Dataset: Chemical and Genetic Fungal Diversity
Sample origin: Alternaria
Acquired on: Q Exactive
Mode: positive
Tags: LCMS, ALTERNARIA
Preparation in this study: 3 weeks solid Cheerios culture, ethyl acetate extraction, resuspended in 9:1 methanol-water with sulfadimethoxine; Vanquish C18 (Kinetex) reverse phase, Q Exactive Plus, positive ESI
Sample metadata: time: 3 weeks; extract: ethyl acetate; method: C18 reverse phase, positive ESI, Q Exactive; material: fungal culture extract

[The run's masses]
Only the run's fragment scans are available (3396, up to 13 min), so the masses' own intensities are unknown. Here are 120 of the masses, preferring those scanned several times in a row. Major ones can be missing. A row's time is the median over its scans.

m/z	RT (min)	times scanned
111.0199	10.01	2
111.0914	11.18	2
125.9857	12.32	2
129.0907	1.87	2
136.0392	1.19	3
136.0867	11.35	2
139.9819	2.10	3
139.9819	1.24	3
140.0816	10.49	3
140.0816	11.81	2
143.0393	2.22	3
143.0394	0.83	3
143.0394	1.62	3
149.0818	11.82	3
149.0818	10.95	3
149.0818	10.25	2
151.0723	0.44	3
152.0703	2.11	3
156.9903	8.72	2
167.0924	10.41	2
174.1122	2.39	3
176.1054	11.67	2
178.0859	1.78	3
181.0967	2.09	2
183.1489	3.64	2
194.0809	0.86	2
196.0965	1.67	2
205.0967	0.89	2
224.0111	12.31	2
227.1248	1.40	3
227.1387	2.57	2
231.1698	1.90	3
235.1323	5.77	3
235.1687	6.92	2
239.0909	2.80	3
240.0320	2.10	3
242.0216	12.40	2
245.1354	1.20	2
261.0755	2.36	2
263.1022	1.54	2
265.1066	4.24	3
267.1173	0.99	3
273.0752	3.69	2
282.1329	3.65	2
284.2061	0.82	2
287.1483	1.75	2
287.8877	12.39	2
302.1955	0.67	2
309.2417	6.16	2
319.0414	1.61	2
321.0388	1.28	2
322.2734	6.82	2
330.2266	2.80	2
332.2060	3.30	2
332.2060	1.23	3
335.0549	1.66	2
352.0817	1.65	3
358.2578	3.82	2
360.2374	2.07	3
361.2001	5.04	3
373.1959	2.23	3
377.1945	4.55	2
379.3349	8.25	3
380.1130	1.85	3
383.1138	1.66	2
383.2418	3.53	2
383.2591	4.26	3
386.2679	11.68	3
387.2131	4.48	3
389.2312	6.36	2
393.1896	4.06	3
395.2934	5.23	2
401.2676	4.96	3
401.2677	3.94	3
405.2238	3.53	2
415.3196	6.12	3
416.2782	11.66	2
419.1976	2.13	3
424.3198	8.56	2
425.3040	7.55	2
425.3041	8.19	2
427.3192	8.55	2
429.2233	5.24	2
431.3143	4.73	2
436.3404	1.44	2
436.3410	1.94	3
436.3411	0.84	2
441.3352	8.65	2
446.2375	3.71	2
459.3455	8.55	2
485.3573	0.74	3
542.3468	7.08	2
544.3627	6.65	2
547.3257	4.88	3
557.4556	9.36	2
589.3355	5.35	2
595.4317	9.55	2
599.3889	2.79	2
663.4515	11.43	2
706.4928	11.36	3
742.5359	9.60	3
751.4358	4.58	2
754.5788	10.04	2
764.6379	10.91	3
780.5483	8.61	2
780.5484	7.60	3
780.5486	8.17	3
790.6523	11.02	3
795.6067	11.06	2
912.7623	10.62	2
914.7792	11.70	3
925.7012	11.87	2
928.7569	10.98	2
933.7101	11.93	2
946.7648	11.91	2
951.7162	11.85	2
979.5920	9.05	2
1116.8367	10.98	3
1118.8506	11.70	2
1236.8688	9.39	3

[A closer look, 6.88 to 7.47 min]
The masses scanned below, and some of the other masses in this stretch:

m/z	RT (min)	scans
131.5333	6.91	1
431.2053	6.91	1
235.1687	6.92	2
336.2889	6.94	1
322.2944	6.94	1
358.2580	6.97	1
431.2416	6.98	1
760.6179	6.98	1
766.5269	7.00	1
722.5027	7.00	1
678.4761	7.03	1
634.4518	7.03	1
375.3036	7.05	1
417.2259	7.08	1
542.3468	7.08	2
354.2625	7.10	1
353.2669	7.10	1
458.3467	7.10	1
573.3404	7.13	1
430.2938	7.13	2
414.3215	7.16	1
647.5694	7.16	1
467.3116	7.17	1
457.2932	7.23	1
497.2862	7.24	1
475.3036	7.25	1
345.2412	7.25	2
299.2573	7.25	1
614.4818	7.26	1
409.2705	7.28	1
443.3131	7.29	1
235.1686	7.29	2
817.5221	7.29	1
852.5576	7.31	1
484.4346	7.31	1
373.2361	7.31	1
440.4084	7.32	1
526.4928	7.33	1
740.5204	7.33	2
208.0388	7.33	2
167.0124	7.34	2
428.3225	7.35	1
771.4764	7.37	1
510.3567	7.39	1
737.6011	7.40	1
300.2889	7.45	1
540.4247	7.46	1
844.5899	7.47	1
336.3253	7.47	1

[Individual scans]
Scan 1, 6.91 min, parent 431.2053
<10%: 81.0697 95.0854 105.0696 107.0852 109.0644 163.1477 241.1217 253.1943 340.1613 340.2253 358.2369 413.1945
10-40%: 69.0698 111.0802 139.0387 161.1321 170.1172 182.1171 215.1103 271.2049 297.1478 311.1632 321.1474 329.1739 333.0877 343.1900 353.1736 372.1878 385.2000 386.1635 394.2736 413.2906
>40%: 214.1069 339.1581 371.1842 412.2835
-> Fragment formulas: 371.1842 C22H27O5+, 339.1581 C21H23O4+. The ion is C24H31O7+. (p = 0.99)

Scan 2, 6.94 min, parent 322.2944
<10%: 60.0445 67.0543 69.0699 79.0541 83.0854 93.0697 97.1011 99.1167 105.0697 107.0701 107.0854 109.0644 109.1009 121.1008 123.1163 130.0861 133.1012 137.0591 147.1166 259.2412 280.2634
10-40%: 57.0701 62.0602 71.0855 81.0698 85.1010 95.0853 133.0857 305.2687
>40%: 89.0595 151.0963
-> The ion is C17H40NO4+. (p = 0.99) Likely class: Organooxygen compounds.

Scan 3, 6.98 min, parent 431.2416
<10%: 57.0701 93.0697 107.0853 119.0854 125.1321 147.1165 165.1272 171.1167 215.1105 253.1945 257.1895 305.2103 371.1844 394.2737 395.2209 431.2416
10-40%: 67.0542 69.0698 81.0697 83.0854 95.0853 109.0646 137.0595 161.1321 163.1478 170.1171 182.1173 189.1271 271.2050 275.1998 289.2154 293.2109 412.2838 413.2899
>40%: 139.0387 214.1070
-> Fragments: 293.2109 C18H29O3+, 275.1998 C18H27O2+, 271.2050 C19H27O+, 139.0387 C7H7O3+, 137.0595 C8H9O2+, 69.0698 C5H9+. Tentative composition C25H35O6+. (p = 0.81)

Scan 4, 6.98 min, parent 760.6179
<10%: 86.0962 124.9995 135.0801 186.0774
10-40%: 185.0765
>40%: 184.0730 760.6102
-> Level 3: PC O-35:1 | C43H86NO7P | [M+H]+.

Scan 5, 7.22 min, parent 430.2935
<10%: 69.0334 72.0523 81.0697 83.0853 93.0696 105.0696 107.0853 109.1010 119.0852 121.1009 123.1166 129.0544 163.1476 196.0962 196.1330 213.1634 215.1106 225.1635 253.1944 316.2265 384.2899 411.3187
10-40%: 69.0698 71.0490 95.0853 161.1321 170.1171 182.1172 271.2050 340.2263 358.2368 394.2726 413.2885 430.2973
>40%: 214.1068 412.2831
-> Assigned product ions: 412.2831 C26H38NO3+, 214.1068 C10H16NO4+, 182.1172 C10H16NO2+, 170.1171 C9H16NO2+. [M+H]+ of C26H39NO4; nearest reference CCC(C)c1c(O)c(C(=O)C2C3C(C)CC(C)CC3C=CC2C2(C)OC2C)c(O)n1C, or a close isomer.

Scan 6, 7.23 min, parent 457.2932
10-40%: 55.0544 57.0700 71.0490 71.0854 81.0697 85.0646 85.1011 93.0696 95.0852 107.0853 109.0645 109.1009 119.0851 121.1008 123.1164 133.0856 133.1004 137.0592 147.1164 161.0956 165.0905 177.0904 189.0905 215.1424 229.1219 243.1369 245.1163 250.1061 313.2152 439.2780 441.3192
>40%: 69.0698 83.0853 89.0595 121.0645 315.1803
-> The ion is C28H41O5+. (p = 0.99).
Possible structures for C28H40O5 [M+H]+ (probability):
  CC(C)C(C)C=CC(C)C1CCC2(OO)C3=CC(=O)C4=CC(=O)CCC4(C)C3(O)CCC12C, p=0.16
  CC(C)C(C)C=CC(C)C1CCC23OC24C=CC25OOC4(CCC13C)C2(C)CCC(=O)C5O (in silico), p=0.03
  none of these, p=0.81

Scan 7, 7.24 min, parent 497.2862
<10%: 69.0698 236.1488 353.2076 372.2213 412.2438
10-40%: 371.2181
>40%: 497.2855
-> Assigned ions: 371.2181 C21H32NaO4+, 353.2076 C21H30NaO3+. Ion C28H42NaO6+, likely [M+Na]+ of C28H42O6; structure open. (p = 0.96)

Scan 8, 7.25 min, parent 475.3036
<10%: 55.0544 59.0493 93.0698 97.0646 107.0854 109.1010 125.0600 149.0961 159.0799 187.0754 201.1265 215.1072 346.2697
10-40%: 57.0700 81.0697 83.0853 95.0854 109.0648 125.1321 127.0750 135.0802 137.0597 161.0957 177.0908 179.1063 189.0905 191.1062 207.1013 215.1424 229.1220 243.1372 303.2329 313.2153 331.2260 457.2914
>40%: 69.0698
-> Elutes with scan 7, and the two masses fit one molecule, C28H42O6, as [M+Na]+ there and [M+H]+ here. So this ion is probably C28H43O6+.

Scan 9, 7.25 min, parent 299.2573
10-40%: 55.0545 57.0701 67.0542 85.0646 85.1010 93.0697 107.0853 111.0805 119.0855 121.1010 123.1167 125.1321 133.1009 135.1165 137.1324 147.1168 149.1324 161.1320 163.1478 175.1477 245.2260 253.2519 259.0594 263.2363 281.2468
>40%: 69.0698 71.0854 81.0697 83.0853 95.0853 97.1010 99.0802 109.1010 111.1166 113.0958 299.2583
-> Assigned ions: 97.1010 C7H13+, 83.0853 C6H11+. The ion is C18H35O3+. (p = 1.00)

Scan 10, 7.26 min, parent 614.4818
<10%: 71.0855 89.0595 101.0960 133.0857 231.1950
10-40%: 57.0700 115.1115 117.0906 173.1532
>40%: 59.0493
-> Ion C31H68NO10+, likely [M+NH4]+ of C31H64O10; structure open. (p = 0.95). Likely class: Organooxygen compounds.
Possible structures for C31H64O10 [M+NH4]+ (probability):
  CCCCOCC(C)OCC(C)OCC(C)OCC(C)OCC(C)OCC(C)OCC(C)OCC(C)OCC(C)O, p=0.46
  CCCCOC(C)COC(C)COC(C)COC(C)COC(C)COC(C)COC(C)COC(C)COC(C)CO, p=0.09
  none of these, p=0.45

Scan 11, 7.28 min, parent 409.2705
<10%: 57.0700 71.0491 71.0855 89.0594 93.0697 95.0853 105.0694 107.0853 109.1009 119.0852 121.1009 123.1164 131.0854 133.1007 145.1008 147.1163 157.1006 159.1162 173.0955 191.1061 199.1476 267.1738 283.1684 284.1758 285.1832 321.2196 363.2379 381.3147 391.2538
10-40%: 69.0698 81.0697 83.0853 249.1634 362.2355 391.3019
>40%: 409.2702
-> The ion is C25H38NaO3+. (p = 0.94) Likely class: Prenol lipids. Another ion of the same compound would help confirm this.

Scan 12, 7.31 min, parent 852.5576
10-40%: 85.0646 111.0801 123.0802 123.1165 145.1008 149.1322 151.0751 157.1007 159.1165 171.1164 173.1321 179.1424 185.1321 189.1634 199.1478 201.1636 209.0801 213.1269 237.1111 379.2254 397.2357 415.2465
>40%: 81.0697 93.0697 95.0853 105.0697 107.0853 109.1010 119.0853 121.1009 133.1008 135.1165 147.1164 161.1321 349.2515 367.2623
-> Tentative composition C43H83NO13P+. Another ion of the same compound would help confirm this. (p = 0.59)

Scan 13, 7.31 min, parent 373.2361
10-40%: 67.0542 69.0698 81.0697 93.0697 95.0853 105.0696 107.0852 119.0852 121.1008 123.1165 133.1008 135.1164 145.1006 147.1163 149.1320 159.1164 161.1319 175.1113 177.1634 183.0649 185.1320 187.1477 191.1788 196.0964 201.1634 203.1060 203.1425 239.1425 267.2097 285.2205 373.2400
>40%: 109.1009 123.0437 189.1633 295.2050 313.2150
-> Fragment formulas: 123.0437 C7H7O2+, 109.1009 C8H13+. Tentative composition C23H33O4+. (p = 0.76)

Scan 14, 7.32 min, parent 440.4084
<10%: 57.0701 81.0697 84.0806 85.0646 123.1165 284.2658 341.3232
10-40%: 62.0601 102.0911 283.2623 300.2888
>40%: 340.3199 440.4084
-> Ion C27H54NO3+, likely [M+H]+ of C27H53NO3; structure open. (p = 0.98). Likely class: Fatty Acyls.
Possible structures for C27H53NO3 [M+H]+ (probability):
  CCCCCCCCCCCCCCCC(=O)OCCN1C(C)(C)CC(O)CC1(C)C (in silico), p=0.20
  none of these, p=0.80

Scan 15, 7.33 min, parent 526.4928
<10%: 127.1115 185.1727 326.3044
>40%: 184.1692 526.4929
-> Ion C31H64N3O3+, likely [M+H]+ of C31H63N3O3; structure open. (p = 0.70).
Possible structures for C31H63N3O3 [M+H]+ (probability):
  CCCCCCCC(=O)NCCCNCCCCNC(=O)CCCCCCCCCCCCCCCO (in silico), p=0.06
  CCCCCCCCCCCCCC(O)CC(=O)NCCCCNCCCNC(=O)CCCCCCC (in silico), p=0.04
  none of these, p=0.90

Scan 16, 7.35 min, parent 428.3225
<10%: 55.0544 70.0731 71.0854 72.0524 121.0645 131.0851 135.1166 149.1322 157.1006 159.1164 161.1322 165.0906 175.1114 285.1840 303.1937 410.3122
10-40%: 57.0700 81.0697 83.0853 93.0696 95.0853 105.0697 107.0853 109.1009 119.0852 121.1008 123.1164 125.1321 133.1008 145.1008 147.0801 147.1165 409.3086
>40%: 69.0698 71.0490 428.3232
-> Tentative composition C20H46NO8+. The call may need more than this one scan. (p = 0.59)

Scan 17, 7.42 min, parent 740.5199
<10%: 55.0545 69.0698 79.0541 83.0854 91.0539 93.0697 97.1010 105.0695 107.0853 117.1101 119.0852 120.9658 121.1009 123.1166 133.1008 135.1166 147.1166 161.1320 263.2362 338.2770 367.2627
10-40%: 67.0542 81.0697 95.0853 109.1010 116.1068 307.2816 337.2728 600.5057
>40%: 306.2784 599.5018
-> Peaks explained: 599.5018 C39H67O4+, 337.2728 C21H37O3+, 306.2784 C20H36NO+. Lipid: PE 36:4 (C41H74NO8P, [M+H]+). Only the total of carbons and double bonds is known.

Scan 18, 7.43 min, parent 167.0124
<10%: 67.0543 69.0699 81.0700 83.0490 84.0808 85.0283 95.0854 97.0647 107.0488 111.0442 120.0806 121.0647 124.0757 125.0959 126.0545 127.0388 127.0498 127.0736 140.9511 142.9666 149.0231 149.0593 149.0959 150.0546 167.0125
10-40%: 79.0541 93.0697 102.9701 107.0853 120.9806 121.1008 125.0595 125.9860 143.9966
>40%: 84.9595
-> Reads as inorganic or metal-containing ion. A better scan would help confirm this. (p = 0.78)

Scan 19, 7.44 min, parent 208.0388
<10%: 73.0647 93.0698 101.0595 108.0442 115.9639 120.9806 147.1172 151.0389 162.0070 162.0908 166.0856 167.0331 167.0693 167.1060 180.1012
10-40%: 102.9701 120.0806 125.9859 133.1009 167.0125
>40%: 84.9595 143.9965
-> Likely calcium adduct ion: CaC7H10N3O2+. A better scan would help confirm this. (p = 0.79)

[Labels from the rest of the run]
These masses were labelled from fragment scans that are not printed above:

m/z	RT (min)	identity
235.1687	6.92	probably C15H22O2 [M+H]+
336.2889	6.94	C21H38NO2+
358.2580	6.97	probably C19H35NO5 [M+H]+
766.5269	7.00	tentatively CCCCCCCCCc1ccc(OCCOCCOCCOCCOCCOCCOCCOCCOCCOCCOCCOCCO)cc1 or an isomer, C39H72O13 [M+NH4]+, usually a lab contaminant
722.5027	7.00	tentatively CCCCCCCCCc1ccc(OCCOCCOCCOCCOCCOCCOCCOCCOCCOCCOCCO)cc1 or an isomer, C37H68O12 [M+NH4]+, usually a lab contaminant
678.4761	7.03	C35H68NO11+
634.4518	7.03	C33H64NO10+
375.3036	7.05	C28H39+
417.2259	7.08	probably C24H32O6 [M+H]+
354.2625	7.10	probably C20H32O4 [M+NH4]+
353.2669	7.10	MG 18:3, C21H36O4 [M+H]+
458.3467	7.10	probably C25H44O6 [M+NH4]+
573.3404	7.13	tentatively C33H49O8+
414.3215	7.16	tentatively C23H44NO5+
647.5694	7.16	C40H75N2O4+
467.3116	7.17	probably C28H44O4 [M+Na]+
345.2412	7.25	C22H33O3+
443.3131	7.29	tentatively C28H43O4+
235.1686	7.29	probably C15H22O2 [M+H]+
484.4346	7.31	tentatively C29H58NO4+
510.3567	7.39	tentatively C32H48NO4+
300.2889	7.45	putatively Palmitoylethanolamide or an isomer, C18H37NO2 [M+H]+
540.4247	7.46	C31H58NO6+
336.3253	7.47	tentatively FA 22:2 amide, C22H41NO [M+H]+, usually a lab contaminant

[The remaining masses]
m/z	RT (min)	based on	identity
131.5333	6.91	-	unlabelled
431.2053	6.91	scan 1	C24H31O7+
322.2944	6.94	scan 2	C17H40NO4+
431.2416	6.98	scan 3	tentatively C25H35O6+
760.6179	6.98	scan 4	PC O-35:1, C43H86NO7P [M+H]+
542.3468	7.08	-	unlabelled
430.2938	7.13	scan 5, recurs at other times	tentatively CCC(C)c1c(O)c(C(=O)C2C3C(C)CC(C)CC3C=CC2C2(C)OC2C)c(O)n1C or an isomer, C26H39NO4 [M+H]+ (perhaps background, or a peak's tail)
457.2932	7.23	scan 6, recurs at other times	C28H41O5+ (perhaps background, or a peak's tail)
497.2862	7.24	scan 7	probably C28H42O6 [M+Na]+
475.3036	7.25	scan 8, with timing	probably [M+H]+ of the molecule that gives 497.2862 (C28H42O6)
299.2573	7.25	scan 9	C18H35O3+
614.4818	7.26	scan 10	probably C31H64O10 [M+NH4]+
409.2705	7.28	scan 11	probably C25H38NaO3+
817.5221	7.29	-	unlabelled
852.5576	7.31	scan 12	tentatively C43H83NO13P+
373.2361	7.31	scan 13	tentatively C23H33O4+
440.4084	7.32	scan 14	probably C27H53NO3 [M+H]+
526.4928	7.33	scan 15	probably C31H63N3O3 [M+H]+
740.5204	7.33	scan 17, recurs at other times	PE 36:4, C41H74NO8P [M+H]+ (perhaps background, or a peak's tail)
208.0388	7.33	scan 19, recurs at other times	probably a calcium adduct ion (perhaps background, or a peak's tail)
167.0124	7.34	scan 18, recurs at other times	probably an inorganic or metal-containing ion (perhaps background, or a peak's tail)
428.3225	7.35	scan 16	tentatively C20H46NO8+
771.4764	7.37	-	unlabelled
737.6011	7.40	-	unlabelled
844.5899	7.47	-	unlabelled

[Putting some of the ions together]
- At 7.24 min, 2 masses probably come from one molecule, C28H42O6: 497.2862 [M+Na]+ and 475.3036 [M+H]+.